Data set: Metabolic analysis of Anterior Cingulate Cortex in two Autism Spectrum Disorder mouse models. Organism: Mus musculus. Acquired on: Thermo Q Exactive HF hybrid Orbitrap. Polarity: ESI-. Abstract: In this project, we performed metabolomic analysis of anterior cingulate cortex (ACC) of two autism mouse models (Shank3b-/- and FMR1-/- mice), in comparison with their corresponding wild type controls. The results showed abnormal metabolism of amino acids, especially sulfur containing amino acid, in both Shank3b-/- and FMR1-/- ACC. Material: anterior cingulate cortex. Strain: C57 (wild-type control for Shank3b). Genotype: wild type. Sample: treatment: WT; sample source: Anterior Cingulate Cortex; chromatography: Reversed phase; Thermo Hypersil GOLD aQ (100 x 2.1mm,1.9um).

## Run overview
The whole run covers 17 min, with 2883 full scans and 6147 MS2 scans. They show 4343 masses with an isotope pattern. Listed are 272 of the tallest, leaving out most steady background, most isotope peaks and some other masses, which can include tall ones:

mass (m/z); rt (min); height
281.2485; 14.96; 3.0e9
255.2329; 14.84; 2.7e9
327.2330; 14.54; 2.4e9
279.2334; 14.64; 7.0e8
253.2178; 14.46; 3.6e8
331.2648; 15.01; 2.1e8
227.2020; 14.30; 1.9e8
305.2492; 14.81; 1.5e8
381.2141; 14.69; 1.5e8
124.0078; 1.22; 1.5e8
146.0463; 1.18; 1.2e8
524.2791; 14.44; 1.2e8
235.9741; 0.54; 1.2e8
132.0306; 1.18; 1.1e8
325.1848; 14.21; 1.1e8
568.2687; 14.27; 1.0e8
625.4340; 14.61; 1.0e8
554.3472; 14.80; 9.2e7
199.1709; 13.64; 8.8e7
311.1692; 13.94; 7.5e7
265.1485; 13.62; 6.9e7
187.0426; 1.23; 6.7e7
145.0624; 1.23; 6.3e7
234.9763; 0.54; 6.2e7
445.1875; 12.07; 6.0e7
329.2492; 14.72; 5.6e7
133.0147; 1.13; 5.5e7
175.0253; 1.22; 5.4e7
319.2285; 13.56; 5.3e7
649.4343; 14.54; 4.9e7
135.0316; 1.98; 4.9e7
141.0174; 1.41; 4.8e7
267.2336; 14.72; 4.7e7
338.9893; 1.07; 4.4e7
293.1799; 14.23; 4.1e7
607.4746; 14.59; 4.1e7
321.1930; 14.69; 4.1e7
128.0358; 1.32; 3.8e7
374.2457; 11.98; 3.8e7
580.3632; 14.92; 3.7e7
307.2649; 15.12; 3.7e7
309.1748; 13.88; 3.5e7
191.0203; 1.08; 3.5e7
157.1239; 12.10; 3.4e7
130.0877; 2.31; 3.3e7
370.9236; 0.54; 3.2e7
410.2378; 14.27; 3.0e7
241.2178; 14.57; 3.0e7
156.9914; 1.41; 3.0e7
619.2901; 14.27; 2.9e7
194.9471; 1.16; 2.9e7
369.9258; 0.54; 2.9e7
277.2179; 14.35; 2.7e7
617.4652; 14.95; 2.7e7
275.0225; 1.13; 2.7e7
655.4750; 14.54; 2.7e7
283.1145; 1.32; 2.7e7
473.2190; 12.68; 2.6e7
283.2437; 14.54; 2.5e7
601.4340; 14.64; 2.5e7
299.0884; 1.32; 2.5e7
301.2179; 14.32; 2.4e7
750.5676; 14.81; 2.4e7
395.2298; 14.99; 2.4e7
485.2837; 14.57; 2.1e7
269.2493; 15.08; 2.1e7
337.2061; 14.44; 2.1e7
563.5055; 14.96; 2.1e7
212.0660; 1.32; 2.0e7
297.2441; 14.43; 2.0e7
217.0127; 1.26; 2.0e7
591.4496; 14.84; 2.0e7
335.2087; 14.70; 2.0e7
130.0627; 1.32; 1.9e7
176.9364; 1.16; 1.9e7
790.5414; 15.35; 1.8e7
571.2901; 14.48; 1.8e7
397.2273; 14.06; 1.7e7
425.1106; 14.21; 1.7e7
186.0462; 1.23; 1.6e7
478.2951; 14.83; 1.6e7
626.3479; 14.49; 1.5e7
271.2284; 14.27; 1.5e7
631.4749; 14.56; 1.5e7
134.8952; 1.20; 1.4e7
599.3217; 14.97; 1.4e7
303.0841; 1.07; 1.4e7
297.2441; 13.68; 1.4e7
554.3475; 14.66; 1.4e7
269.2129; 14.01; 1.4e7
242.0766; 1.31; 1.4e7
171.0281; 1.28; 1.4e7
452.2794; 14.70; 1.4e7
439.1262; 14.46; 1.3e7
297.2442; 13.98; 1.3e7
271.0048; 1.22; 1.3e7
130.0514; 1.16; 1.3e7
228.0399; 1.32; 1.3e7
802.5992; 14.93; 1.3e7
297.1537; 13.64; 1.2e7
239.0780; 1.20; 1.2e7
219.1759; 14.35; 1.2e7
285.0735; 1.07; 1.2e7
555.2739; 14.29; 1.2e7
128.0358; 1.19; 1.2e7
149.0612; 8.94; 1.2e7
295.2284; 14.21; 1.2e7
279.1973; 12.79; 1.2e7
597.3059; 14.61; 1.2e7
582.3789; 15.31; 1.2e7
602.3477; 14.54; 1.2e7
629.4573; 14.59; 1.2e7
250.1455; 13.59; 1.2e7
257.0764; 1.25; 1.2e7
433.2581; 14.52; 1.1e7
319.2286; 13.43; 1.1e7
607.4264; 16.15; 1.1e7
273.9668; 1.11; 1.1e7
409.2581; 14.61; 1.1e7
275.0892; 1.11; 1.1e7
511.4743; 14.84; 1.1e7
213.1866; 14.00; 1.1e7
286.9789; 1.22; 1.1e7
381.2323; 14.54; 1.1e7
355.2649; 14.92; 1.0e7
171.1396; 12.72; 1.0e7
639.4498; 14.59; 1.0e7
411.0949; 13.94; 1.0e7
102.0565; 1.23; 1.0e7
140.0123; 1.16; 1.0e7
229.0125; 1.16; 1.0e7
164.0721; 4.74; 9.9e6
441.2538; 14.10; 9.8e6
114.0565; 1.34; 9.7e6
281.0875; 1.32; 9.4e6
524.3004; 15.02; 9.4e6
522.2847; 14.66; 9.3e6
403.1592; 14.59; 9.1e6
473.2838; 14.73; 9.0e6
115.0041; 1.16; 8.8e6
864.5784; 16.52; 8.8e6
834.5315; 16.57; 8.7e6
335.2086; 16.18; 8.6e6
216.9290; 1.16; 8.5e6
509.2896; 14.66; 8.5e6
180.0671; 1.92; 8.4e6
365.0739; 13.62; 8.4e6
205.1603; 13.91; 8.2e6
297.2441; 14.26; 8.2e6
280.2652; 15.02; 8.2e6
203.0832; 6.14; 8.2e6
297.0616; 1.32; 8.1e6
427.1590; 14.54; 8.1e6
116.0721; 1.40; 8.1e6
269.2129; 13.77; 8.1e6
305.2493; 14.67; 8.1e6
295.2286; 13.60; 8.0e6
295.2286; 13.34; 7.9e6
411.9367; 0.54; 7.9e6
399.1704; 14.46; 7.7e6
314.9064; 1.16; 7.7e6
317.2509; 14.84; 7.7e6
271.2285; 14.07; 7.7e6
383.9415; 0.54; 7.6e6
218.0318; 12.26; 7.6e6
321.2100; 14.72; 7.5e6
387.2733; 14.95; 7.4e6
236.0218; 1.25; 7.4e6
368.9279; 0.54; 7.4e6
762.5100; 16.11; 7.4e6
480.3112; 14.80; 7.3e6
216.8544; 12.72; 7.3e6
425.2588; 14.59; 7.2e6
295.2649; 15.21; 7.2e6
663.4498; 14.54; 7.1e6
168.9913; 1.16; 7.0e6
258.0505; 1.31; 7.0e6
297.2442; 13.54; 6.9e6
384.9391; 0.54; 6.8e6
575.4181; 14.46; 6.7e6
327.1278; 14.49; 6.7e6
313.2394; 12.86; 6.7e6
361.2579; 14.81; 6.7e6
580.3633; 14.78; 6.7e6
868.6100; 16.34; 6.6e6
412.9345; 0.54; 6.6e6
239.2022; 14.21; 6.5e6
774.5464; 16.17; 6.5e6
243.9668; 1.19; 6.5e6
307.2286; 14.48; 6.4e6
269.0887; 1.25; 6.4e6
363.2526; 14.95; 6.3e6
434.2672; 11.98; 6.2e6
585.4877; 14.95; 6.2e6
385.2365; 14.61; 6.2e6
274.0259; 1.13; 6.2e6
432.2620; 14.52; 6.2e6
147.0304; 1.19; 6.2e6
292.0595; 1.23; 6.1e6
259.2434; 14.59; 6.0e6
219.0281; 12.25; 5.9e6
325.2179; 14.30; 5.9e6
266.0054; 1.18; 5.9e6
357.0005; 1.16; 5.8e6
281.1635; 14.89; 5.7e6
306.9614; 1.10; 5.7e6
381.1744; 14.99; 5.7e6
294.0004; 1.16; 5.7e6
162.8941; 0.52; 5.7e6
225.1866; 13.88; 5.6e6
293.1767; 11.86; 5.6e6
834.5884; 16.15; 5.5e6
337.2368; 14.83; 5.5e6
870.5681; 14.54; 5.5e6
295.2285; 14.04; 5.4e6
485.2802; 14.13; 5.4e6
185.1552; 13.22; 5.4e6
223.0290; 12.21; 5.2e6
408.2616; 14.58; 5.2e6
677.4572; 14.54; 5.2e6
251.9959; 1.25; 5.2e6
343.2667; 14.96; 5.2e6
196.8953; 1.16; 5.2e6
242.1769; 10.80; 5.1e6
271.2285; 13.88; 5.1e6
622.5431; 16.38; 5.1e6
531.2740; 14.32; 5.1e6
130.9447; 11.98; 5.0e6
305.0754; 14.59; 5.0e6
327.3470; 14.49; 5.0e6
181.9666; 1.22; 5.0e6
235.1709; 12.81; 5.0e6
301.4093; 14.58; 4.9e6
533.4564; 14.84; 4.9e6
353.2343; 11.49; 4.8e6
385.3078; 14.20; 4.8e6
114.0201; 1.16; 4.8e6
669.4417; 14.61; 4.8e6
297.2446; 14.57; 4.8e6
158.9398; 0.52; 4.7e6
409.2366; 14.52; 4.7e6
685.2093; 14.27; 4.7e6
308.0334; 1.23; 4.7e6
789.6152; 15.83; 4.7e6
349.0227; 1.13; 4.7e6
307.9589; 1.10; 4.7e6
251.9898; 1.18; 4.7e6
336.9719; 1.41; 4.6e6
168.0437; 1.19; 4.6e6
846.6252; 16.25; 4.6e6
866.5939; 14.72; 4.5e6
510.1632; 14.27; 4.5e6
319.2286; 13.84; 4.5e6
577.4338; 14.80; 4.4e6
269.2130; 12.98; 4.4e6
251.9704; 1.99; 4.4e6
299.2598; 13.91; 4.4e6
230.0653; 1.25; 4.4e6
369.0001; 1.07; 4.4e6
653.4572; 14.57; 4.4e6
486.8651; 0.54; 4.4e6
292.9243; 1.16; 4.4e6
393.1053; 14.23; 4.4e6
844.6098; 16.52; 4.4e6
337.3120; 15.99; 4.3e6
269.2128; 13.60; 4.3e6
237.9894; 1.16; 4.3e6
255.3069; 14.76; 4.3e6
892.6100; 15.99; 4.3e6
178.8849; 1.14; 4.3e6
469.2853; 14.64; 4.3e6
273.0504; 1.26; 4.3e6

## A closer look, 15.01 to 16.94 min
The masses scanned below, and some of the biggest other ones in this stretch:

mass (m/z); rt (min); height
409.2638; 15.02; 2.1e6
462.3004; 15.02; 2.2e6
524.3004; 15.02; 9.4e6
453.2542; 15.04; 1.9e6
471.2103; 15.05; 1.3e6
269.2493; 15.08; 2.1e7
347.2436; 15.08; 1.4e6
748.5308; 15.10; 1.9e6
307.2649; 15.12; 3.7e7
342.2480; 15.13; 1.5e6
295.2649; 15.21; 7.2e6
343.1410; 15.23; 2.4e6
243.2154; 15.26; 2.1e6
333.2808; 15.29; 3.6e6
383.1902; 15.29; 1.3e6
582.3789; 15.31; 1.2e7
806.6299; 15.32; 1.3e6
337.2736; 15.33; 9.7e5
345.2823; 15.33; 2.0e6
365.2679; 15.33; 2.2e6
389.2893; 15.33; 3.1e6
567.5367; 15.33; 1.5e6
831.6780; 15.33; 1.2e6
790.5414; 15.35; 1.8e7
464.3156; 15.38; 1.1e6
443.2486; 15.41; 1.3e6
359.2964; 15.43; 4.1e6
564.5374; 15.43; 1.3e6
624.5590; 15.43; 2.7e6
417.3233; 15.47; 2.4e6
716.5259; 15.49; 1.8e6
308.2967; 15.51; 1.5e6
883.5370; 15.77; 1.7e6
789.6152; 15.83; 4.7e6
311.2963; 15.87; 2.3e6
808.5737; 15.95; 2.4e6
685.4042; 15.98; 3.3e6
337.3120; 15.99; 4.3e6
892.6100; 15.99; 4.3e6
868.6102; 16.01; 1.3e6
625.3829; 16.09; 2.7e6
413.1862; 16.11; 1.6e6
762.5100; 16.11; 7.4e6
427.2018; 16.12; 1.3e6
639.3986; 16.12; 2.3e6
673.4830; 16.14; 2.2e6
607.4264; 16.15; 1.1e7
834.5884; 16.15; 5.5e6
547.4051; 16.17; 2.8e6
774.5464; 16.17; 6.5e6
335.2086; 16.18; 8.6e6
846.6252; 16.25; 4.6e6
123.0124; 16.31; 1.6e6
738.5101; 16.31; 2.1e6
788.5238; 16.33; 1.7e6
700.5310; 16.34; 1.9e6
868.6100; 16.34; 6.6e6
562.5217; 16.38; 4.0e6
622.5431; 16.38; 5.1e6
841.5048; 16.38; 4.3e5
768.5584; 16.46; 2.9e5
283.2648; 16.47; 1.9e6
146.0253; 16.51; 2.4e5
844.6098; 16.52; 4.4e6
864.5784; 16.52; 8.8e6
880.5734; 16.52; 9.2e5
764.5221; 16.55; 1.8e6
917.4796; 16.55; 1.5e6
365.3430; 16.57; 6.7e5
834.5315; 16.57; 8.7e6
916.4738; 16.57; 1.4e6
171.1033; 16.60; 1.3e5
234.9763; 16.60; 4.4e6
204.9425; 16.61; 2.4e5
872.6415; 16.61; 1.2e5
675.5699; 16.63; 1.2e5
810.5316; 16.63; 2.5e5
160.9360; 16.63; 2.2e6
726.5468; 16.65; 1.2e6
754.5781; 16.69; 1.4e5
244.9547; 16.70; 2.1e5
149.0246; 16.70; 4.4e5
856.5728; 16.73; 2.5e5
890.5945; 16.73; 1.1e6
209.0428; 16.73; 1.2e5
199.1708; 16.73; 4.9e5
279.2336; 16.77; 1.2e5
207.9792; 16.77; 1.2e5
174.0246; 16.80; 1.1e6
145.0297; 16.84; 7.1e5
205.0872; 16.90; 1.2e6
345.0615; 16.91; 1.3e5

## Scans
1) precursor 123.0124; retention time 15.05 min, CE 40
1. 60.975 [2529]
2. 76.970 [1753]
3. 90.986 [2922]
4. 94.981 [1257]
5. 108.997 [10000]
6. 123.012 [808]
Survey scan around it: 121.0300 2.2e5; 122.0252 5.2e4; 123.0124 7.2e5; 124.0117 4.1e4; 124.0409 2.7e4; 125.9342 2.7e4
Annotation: Tentative composition C3H7O3S-. Estimated probability 0.63.
Peak formulas, by exact mass:
  123.012 = precursor
  108.997 = C2H5O3S- loss of CH2
  94.981 = CH3O3S- loss of C2H4
  90.986 = C2H3O2S- loss of CH4O
  76.970 = CHO2S- loss of C2H6O
  60.975 = CHOS- loss of C2H6O2

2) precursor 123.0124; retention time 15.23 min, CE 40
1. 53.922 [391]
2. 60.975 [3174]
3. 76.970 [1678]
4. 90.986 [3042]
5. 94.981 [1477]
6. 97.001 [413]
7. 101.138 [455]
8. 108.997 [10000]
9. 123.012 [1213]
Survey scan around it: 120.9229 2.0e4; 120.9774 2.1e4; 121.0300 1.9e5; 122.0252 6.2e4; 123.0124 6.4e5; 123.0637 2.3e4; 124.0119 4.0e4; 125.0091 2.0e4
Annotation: Tentative composition C3H7O3S-. Estimated probability 0.63.
Peak formulas, by exact mass:
  123.012 = precursor
  108.997 = C2H5O3S- loss of CH2
  94.981 = CH3O3S- loss of C2H4
  90.986 = C2H3O2S- loss of CH4O
  76.970 = CHO2S- loss of C2H6O
  60.975 = CHOS- loss of C2H6O2

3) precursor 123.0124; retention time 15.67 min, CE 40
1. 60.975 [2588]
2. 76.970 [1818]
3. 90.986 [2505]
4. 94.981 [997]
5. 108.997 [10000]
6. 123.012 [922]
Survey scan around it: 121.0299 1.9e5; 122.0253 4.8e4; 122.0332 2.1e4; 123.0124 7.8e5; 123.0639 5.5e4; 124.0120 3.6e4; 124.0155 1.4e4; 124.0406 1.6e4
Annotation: Tentative composition C3H7O3S-. Estimated probability 0.63.
Peak formulas, by exact mass:
  123.012 = precursor
  108.997 = C2H5O3S- loss of CH2
  94.981 = CH3O3S- loss of C2H4
  90.986 = C2H3O2S- loss of CH4O
  76.970 = CHO2S- loss of C2H6O
  60.975 = CHOS- loss of C2H6O2

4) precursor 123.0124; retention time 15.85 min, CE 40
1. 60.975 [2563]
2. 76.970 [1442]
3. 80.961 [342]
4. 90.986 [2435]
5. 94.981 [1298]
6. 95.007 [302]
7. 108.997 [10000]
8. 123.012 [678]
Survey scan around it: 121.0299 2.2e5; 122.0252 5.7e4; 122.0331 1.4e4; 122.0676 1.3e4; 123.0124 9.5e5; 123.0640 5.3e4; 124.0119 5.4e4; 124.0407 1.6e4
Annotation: Tentative composition C3H7O3S-. Estimated probability 0.63.
Peak formulas, by exact mass:
  123.012 = precursor
  108.997 = C2H5O3S- loss of CH2
  94.981 = CH3O3S- loss of C2H4
  90.986 = C2H3O2S- loss of CH4O
  76.970 = CHO2S- loss of C2H6O
  60.975 = CHOS- loss of C2H6O2

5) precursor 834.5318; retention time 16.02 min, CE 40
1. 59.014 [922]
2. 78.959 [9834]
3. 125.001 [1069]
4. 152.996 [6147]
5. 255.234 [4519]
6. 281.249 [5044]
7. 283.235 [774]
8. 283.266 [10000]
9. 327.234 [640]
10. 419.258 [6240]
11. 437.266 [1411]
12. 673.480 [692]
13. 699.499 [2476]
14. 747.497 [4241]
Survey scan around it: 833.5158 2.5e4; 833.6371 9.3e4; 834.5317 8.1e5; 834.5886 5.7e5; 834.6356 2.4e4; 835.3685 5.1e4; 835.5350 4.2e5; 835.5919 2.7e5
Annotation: PS 18:0_22:6, C46H78NO10P, [M-H]-; phosphatidylserine by its class-specific fragments. Chain lengths come from the fragments; sn-positions and double-bond positions are open.
Peak formulas, by exact mass:
  699.499 = C39H72O8P- loss of C7H5NO2
  419.258 = C21H40O6P-
  327.234 = C22H31O2-
  283.266 = C18H35O2-
  281.249 = C18H33O2-
  255.234 = C16H31O2-
  152.996 = C3H6O5P-
  78.959 = O3P-
  59.014 = C2H3O2-

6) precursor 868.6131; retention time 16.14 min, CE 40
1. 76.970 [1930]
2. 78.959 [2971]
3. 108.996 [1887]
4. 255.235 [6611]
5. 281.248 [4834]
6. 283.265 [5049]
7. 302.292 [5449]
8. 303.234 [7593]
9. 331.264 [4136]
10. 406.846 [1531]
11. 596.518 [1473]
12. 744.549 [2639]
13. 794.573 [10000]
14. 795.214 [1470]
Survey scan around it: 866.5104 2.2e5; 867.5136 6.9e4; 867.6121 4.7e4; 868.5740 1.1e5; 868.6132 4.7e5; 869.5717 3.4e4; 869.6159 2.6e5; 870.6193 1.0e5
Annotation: phosphatidylcholine; PC 38:4; C46H84NO8P; [M+CH3COO]-.
Peak formulas, by exact mass:
  794.573 = C45H81NO8P- loss of C3H6O2
  744.549 = C45H77O6P-•
  596.518 = C36H71NO3P-
  303.234 = C20H31O2-
  283.265 = C18H35O2-
  255.235 = C16H31O2-
  78.959 = O3P-

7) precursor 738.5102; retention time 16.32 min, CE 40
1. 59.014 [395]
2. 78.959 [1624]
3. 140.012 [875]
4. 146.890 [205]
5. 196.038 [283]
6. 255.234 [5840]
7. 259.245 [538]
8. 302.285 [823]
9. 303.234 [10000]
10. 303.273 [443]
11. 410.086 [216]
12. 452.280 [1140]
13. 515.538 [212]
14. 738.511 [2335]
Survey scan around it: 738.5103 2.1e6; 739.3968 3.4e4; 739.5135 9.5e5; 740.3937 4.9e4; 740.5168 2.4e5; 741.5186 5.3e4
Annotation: [M-H]- of PE 16:0_20:4, C41H74NO8P (rule-based lipid annotation). Chain lengths come from the fragments; sn-positions and double-bond positions are open.
Peak formulas, by exact mass:
  738.511 = precursor
  452.280 = C21H43NO7P-
  303.234 = C20H31O2-
  255.234 = C16H31O2-
  140.012 = C2H7NO4P-
  78.959 = O3P-

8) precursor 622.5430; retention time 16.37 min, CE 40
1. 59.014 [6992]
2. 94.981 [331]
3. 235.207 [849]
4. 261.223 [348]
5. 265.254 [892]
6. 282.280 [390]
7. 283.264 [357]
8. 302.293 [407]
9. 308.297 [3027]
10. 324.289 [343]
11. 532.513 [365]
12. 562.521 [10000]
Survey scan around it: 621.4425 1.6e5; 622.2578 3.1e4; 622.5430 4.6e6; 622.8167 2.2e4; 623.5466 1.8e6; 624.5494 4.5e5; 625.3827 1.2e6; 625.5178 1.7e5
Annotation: The ion is C38H72NO5-. Estimated probability 1.00. Class: Fatty Acyls.
Peak formulas, by exact mass:
  562.521 = C36H68NO3- loss of C2H4O2
  308.297 = C20H38NO-
  265.254 = C18H33O-
  235.207 = C16H27O-
  59.014 = C2H3O2-

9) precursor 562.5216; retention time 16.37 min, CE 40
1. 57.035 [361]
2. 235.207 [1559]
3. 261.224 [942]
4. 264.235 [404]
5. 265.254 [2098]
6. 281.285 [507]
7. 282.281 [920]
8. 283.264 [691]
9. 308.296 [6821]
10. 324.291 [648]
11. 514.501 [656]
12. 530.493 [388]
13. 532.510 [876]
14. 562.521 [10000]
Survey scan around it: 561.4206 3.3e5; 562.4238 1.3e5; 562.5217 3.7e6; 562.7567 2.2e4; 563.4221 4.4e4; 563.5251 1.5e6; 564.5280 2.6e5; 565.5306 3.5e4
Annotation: Appears at about the same time as scan 8, which has this ion among its fragments, so it may be a piece broken off in the ion source. Going by this scan only: The ion is C36H68NO3-. Estimated probability 1.00.
Peak formulas, by exact mass:
  562.521 = precursor
  514.501 = C35H64NO- loss of CH4O2
  324.291 = C20H38NO2-
  308.296 = C20H38NO-
  282.281 = C18H36NO-
  281.285 = C19H37O-
  265.254 = C18H33O-
  264.235 = C17H30NO-
  261.224 = C18H29O-
  235.207 = C16H27O-
  57.035 = C3H5O-

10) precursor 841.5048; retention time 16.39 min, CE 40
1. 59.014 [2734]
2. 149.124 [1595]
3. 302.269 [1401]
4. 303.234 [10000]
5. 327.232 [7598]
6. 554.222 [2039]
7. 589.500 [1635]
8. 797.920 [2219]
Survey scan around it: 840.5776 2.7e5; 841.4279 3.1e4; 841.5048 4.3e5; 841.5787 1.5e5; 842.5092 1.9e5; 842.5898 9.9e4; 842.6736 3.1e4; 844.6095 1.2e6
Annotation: Tentative composition C48H74O10P-.
Peak formulas, by exact mass:
  327.232 = C15H36O5P-
  303.234 = C20H31O2-
  59.014 = C2H3O2-

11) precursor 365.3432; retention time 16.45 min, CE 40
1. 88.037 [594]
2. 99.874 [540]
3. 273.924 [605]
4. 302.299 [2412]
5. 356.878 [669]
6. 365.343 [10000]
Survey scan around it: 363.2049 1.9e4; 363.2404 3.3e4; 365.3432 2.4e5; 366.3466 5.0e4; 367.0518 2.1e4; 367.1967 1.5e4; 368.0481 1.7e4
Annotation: The ion is C24H45O2-. Estimated probability 0.97.
Peak formulas, by exact mass:
  365.343 = precursor
  302.299 = C22H38-•

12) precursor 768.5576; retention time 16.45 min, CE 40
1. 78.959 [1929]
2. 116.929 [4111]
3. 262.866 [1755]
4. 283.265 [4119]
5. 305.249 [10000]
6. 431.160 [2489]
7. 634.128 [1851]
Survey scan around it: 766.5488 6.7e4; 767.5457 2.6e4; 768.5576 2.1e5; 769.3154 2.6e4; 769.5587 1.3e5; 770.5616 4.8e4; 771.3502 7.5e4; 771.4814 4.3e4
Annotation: C43H79NO8P-; most likely C43H80NO8P as [M-H]-. No structure assigned. Estimated probability 0.93. Class: Glycerophospholipids.
Peak formulas, by exact mass:
  305.249 = C20H33O2-
  283.265 = C18H35O2-
  78.959 = O3P-

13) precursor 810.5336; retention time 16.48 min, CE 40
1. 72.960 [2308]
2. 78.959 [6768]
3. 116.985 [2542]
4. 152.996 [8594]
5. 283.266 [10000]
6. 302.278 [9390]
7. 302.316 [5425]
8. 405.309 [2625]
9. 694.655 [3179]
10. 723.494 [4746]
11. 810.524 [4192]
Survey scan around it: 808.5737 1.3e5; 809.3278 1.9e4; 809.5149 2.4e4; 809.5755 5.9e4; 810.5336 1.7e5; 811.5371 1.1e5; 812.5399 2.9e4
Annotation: Tentative composition C44H77NO10P-.

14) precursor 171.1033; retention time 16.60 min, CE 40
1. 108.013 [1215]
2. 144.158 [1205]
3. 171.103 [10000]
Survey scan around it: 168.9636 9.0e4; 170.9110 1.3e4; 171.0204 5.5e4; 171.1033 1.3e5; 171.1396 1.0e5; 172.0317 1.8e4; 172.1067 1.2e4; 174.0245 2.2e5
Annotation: Tentative composition C9H15O3-. This scan alone may not settle the call. The spectrum may be mixed.

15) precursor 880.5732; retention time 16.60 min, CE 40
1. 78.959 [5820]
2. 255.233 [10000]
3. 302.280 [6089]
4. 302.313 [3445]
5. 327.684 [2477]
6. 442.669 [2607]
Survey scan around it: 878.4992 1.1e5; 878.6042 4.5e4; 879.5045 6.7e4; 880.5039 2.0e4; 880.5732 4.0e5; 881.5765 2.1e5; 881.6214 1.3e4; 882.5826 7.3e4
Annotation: Tentative composition C48H83NO11P-. This scan alone may not settle the call. Estimated probability 0.69.
Peak formulas, by exact mass:
  255.233 = C16H31O2-
  78.959 = O3P-

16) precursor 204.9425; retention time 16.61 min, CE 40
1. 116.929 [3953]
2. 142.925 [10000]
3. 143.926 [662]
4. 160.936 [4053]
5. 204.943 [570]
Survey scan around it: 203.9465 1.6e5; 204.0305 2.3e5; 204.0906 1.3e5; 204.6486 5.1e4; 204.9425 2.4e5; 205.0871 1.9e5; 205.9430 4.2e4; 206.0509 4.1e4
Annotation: Likely inorganic or metal-containing ion. Estimated probability 0.80. The spectrum may be mixed.

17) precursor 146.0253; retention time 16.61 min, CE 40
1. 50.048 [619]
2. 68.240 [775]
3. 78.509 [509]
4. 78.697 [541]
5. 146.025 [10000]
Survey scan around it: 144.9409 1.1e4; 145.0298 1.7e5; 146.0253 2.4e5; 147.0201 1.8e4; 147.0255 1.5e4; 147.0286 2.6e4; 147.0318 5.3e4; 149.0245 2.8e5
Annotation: Tentative composition C8H4NO2-. This scan alone may not settle the call.

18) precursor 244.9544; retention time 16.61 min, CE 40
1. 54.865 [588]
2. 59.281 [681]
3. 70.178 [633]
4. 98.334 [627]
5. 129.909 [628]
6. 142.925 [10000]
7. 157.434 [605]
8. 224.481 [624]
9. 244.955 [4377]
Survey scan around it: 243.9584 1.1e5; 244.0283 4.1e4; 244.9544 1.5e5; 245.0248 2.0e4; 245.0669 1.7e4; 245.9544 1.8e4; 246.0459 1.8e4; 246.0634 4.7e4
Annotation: Likely inorganic or metal-containing ion. This scan alone may not settle the call. Estimated probability 0.78.

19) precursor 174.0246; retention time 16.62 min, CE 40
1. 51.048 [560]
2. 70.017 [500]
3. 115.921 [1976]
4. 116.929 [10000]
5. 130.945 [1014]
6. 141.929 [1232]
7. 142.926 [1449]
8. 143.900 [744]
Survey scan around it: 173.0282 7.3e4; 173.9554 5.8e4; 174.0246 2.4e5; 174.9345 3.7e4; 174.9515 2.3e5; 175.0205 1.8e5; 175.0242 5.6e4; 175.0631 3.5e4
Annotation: Likely inorganic or metal-containing ion. Estimated probability 0.80.

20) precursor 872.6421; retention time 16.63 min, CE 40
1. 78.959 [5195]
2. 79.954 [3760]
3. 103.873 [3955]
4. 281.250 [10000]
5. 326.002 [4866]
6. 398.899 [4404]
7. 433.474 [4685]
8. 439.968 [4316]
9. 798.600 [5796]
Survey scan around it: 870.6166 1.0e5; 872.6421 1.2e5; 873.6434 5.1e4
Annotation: Tentative composition C48H91NO10P-.

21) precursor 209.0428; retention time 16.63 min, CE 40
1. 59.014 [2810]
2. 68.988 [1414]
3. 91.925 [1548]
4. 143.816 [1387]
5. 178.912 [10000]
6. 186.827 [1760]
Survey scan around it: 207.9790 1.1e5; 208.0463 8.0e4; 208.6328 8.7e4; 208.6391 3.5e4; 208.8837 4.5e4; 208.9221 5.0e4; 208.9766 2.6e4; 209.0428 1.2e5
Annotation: Likely inorganic or metal-containing ion. Estimated probability 0.65. The spectrum may be mixed.

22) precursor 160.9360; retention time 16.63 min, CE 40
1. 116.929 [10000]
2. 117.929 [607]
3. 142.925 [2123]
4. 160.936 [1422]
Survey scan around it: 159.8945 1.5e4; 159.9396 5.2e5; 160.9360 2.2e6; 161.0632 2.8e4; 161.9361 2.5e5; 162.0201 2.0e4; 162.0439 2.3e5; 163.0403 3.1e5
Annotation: Likely inorganic or metal-containing ion. Estimated probability 0.80.

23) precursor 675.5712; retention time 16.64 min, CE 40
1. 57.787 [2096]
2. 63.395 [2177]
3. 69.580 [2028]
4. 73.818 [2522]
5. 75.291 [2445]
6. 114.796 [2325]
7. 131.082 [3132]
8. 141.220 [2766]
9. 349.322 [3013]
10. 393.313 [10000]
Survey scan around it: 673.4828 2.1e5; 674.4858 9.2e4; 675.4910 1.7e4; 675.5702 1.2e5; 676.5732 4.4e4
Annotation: Tentative composition C41H75N2O5-. Some main peaks are unassigned, so the spectrum may be mixed.

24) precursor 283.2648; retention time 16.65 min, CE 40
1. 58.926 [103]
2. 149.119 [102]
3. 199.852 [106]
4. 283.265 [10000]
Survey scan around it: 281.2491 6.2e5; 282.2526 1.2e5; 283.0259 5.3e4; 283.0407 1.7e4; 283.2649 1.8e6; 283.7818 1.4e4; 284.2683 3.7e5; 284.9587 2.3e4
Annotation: Tentative composition C18H35O2-. May be an in-source fragment.

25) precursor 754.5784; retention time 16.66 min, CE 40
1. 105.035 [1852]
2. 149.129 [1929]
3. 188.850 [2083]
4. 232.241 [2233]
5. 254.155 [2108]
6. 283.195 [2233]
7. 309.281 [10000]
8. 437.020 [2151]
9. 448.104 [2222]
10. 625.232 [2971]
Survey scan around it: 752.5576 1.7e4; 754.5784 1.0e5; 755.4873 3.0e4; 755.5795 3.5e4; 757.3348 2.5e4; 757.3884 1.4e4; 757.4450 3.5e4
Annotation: C43H81NO7P-; most likely C43H82NO7P as [M-H]-. No structure assigned. Estimated probability 0.72. Class: Glycerophospholipids.
Peak formulas, by exact mass:
  309.281 = C20H37O2-
  283.195 = C19H25NO-•
  254.155 = C17H20NO-
  105.035 = C7H5O-

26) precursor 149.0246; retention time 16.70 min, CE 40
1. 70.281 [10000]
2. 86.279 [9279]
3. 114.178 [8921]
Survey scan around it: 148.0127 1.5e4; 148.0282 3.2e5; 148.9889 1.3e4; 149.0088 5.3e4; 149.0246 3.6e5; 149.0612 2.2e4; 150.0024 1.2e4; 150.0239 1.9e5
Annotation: Tentative composition C8H5O3-. This scan alone may not settle the call. Some main peaks are unassigned, so the spectrum may be mixed.

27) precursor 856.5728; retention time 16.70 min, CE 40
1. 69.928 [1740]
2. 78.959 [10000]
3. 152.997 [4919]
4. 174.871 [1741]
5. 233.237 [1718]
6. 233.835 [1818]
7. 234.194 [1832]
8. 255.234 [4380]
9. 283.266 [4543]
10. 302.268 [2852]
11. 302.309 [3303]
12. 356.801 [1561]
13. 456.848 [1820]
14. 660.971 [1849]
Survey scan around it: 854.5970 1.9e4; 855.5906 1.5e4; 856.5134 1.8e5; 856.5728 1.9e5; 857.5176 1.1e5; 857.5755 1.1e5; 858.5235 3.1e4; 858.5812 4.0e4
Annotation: Likely the lipid PC 36:4;O (C44H80NO9P, [M+CH3COO]-).

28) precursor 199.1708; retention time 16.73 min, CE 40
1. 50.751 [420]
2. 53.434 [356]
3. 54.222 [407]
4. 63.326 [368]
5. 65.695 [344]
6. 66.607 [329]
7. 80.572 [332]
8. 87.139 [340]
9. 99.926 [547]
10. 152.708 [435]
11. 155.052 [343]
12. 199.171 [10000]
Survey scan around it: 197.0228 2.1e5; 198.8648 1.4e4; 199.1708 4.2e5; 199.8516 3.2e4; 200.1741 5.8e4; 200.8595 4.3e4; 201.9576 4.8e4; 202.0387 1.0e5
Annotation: Tentative composition C12H23O2-. This scan alone may not settle the call.

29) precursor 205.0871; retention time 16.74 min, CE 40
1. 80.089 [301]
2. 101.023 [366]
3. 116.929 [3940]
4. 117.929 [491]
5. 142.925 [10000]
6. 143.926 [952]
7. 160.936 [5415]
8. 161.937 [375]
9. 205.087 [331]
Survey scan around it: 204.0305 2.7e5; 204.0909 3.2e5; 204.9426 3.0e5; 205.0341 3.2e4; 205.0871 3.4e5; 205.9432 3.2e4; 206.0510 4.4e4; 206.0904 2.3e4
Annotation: Likely inorganic or metal-containing ion. Estimated probability 0.80. The spectrum may be mixed.

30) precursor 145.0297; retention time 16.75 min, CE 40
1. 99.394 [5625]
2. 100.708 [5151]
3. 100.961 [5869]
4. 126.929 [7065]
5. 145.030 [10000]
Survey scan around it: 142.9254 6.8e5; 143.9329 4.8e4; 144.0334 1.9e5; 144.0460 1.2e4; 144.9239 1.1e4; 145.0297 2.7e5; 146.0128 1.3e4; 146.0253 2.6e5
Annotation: Tentative composition C9H5O2-. This scan alone may not settle the call. Some main peaks are unassigned, so the spectrum may be mixed.

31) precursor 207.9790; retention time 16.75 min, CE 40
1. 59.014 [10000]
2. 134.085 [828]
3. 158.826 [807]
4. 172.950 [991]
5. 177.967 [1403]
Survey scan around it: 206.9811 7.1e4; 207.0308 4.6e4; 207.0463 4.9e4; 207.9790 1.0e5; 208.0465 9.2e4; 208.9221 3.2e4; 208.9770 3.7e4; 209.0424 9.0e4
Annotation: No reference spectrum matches. Formula: undetermined. The spectrum may be mixed.

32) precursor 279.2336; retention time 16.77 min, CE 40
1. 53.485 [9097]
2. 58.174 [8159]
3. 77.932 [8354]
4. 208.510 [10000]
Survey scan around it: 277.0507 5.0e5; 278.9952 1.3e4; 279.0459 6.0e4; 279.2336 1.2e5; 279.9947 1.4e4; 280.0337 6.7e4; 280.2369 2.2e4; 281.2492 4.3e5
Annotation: The ion is C18H31O2-. May be an in-source fragment. Some main peaks are unassigned, so the spectrum may be mixed.

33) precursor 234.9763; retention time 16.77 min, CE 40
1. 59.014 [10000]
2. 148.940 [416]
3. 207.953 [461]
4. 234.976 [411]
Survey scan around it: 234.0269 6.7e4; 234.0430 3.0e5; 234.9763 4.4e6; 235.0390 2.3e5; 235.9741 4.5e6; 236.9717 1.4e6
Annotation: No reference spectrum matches. Ranked ion formulas (unconfirmed): C6H4ClN2O6-, score 0.10.

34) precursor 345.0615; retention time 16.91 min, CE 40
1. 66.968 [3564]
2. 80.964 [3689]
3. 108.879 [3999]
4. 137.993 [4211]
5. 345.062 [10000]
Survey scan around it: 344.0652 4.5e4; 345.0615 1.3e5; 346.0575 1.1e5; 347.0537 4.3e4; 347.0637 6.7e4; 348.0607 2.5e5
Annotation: Likely inorganic or metal-containing ion. Estimated probability 0.65.

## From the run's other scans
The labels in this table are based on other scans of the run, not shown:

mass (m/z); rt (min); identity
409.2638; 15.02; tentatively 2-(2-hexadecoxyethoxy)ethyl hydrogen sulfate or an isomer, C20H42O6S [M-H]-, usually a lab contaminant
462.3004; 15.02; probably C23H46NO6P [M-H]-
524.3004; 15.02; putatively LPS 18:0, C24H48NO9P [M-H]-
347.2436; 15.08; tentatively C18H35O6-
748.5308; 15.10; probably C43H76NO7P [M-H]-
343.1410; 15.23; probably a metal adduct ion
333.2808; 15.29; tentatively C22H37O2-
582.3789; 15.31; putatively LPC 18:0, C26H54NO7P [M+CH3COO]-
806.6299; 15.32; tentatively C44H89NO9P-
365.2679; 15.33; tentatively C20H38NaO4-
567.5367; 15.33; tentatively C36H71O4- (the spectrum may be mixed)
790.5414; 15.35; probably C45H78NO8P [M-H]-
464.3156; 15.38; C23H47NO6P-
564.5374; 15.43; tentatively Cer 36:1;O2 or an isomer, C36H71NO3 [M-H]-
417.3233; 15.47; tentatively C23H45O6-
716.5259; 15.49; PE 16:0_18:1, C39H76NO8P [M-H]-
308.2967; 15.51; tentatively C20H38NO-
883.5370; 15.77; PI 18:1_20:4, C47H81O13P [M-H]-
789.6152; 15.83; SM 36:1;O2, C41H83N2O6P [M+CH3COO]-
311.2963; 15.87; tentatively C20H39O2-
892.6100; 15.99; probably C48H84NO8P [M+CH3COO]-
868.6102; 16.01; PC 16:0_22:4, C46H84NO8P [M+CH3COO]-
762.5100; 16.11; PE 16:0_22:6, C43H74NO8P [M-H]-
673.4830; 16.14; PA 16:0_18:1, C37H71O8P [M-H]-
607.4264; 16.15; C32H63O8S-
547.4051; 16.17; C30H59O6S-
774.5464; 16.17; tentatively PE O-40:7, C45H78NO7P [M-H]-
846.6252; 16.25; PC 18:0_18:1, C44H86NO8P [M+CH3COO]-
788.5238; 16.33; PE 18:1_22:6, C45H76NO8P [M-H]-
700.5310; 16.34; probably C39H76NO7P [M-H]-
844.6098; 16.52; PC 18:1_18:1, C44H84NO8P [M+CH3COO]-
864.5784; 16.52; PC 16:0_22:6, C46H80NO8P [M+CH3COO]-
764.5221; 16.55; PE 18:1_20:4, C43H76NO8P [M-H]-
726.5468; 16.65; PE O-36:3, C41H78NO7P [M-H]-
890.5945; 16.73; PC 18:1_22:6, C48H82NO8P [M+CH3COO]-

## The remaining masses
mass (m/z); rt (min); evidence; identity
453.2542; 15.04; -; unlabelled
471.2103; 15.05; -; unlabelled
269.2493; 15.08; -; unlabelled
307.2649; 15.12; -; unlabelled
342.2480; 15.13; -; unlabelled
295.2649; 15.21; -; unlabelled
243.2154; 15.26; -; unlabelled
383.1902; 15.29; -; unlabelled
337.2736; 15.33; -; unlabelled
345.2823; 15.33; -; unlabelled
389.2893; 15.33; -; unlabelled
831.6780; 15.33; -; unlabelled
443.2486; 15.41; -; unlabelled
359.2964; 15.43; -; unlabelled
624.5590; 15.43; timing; probably [M+CH3COO]- of the molecule that gives 564.5374 (tentatively Cer 36:1;O2 or an isomer)
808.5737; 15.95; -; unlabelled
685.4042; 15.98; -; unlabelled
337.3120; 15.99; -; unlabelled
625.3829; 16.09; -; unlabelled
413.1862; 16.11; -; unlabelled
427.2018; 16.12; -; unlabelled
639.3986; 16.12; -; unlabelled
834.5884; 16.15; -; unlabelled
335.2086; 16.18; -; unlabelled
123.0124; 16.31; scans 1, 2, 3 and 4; tentatively C3H7O3S-
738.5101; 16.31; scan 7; PE 16:0_20:4, C41H74NO8P [M-H]-
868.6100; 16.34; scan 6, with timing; PC 38:4, C46H84NO8P [M+CH3COO]-, though it may just be [M-H+CH3COONa]- of the molecule that gives 846.6252 (PC 18:0_18:1)
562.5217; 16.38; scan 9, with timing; C36H68NO3-, probably an in-source fragment of the molecule that gives 622.5431 (C38H72NO5-)
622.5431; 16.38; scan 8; C38H72NO5-
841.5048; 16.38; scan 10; tentatively C48H74O10P-
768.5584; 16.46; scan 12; probably C43H80NO8P [M-H]-
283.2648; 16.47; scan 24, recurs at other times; tentatively C18H35O2- (perhaps background, or a peak's tail)
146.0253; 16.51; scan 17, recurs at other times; tentatively C8H4NO2- (perhaps background, or a peak's tail)
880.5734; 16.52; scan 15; tentatively C48H83NO11P-
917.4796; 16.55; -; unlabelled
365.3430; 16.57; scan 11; C24H45O2-
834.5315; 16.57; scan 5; PS 18:0_22:6, C46H78NO10P [M-H]-
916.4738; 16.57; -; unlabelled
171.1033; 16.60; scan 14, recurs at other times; tentatively C9H15O3- (the spectrum may be mixed) (perhaps background, or a peak's tail)
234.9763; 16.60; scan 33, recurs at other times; unlabelled (perhaps background, or a peak's tail)
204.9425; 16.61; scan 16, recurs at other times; probably an inorganic or metal-containing ion (perhaps background, or a peak's tail)
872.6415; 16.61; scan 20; tentatively C48H91NO10P-
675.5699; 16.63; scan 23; tentatively C41H75N2O5- (the spectrum may be mixed)
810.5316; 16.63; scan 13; tentatively C44H77NO10P-
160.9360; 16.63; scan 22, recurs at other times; probably an inorganic or metal-containing ion (perhaps background, or a peak's tail)
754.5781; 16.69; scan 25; probably C43H82NO7P [M-H]-
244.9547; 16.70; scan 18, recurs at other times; probably an inorganic or metal-containing ion (perhaps background, or a peak's tail)
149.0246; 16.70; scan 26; tentatively C8H5O3- (the spectrum may be mixed)
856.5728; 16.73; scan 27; likely PC 36:4;O, C44H80NO9P [M+CH3COO]-
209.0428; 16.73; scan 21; probably an inorganic or metal-containing ion
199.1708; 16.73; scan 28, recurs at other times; tentatively C12H23O2- (perhaps background, or a peak's tail)
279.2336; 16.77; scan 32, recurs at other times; probably C18H31O2- (the spectrum may be mixed) (perhaps background, or a peak's tail)
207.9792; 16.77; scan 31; unlabelled
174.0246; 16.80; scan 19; probably an inorganic or metal-containing ion
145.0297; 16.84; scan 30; tentatively C9H5O2- (the spectrum may be mixed)
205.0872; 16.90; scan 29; probably an inorganic or metal-containing ion
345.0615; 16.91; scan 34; probably an inorganic or metal-containing ion

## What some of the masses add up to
- At 15.43 min, 2 masses probably come from one molecule, tentatively Cer 36:1;O2 or an isomer (C36H71NO3): 564.5374 [M-H]- and 624.5590 [M+CH3COO]-.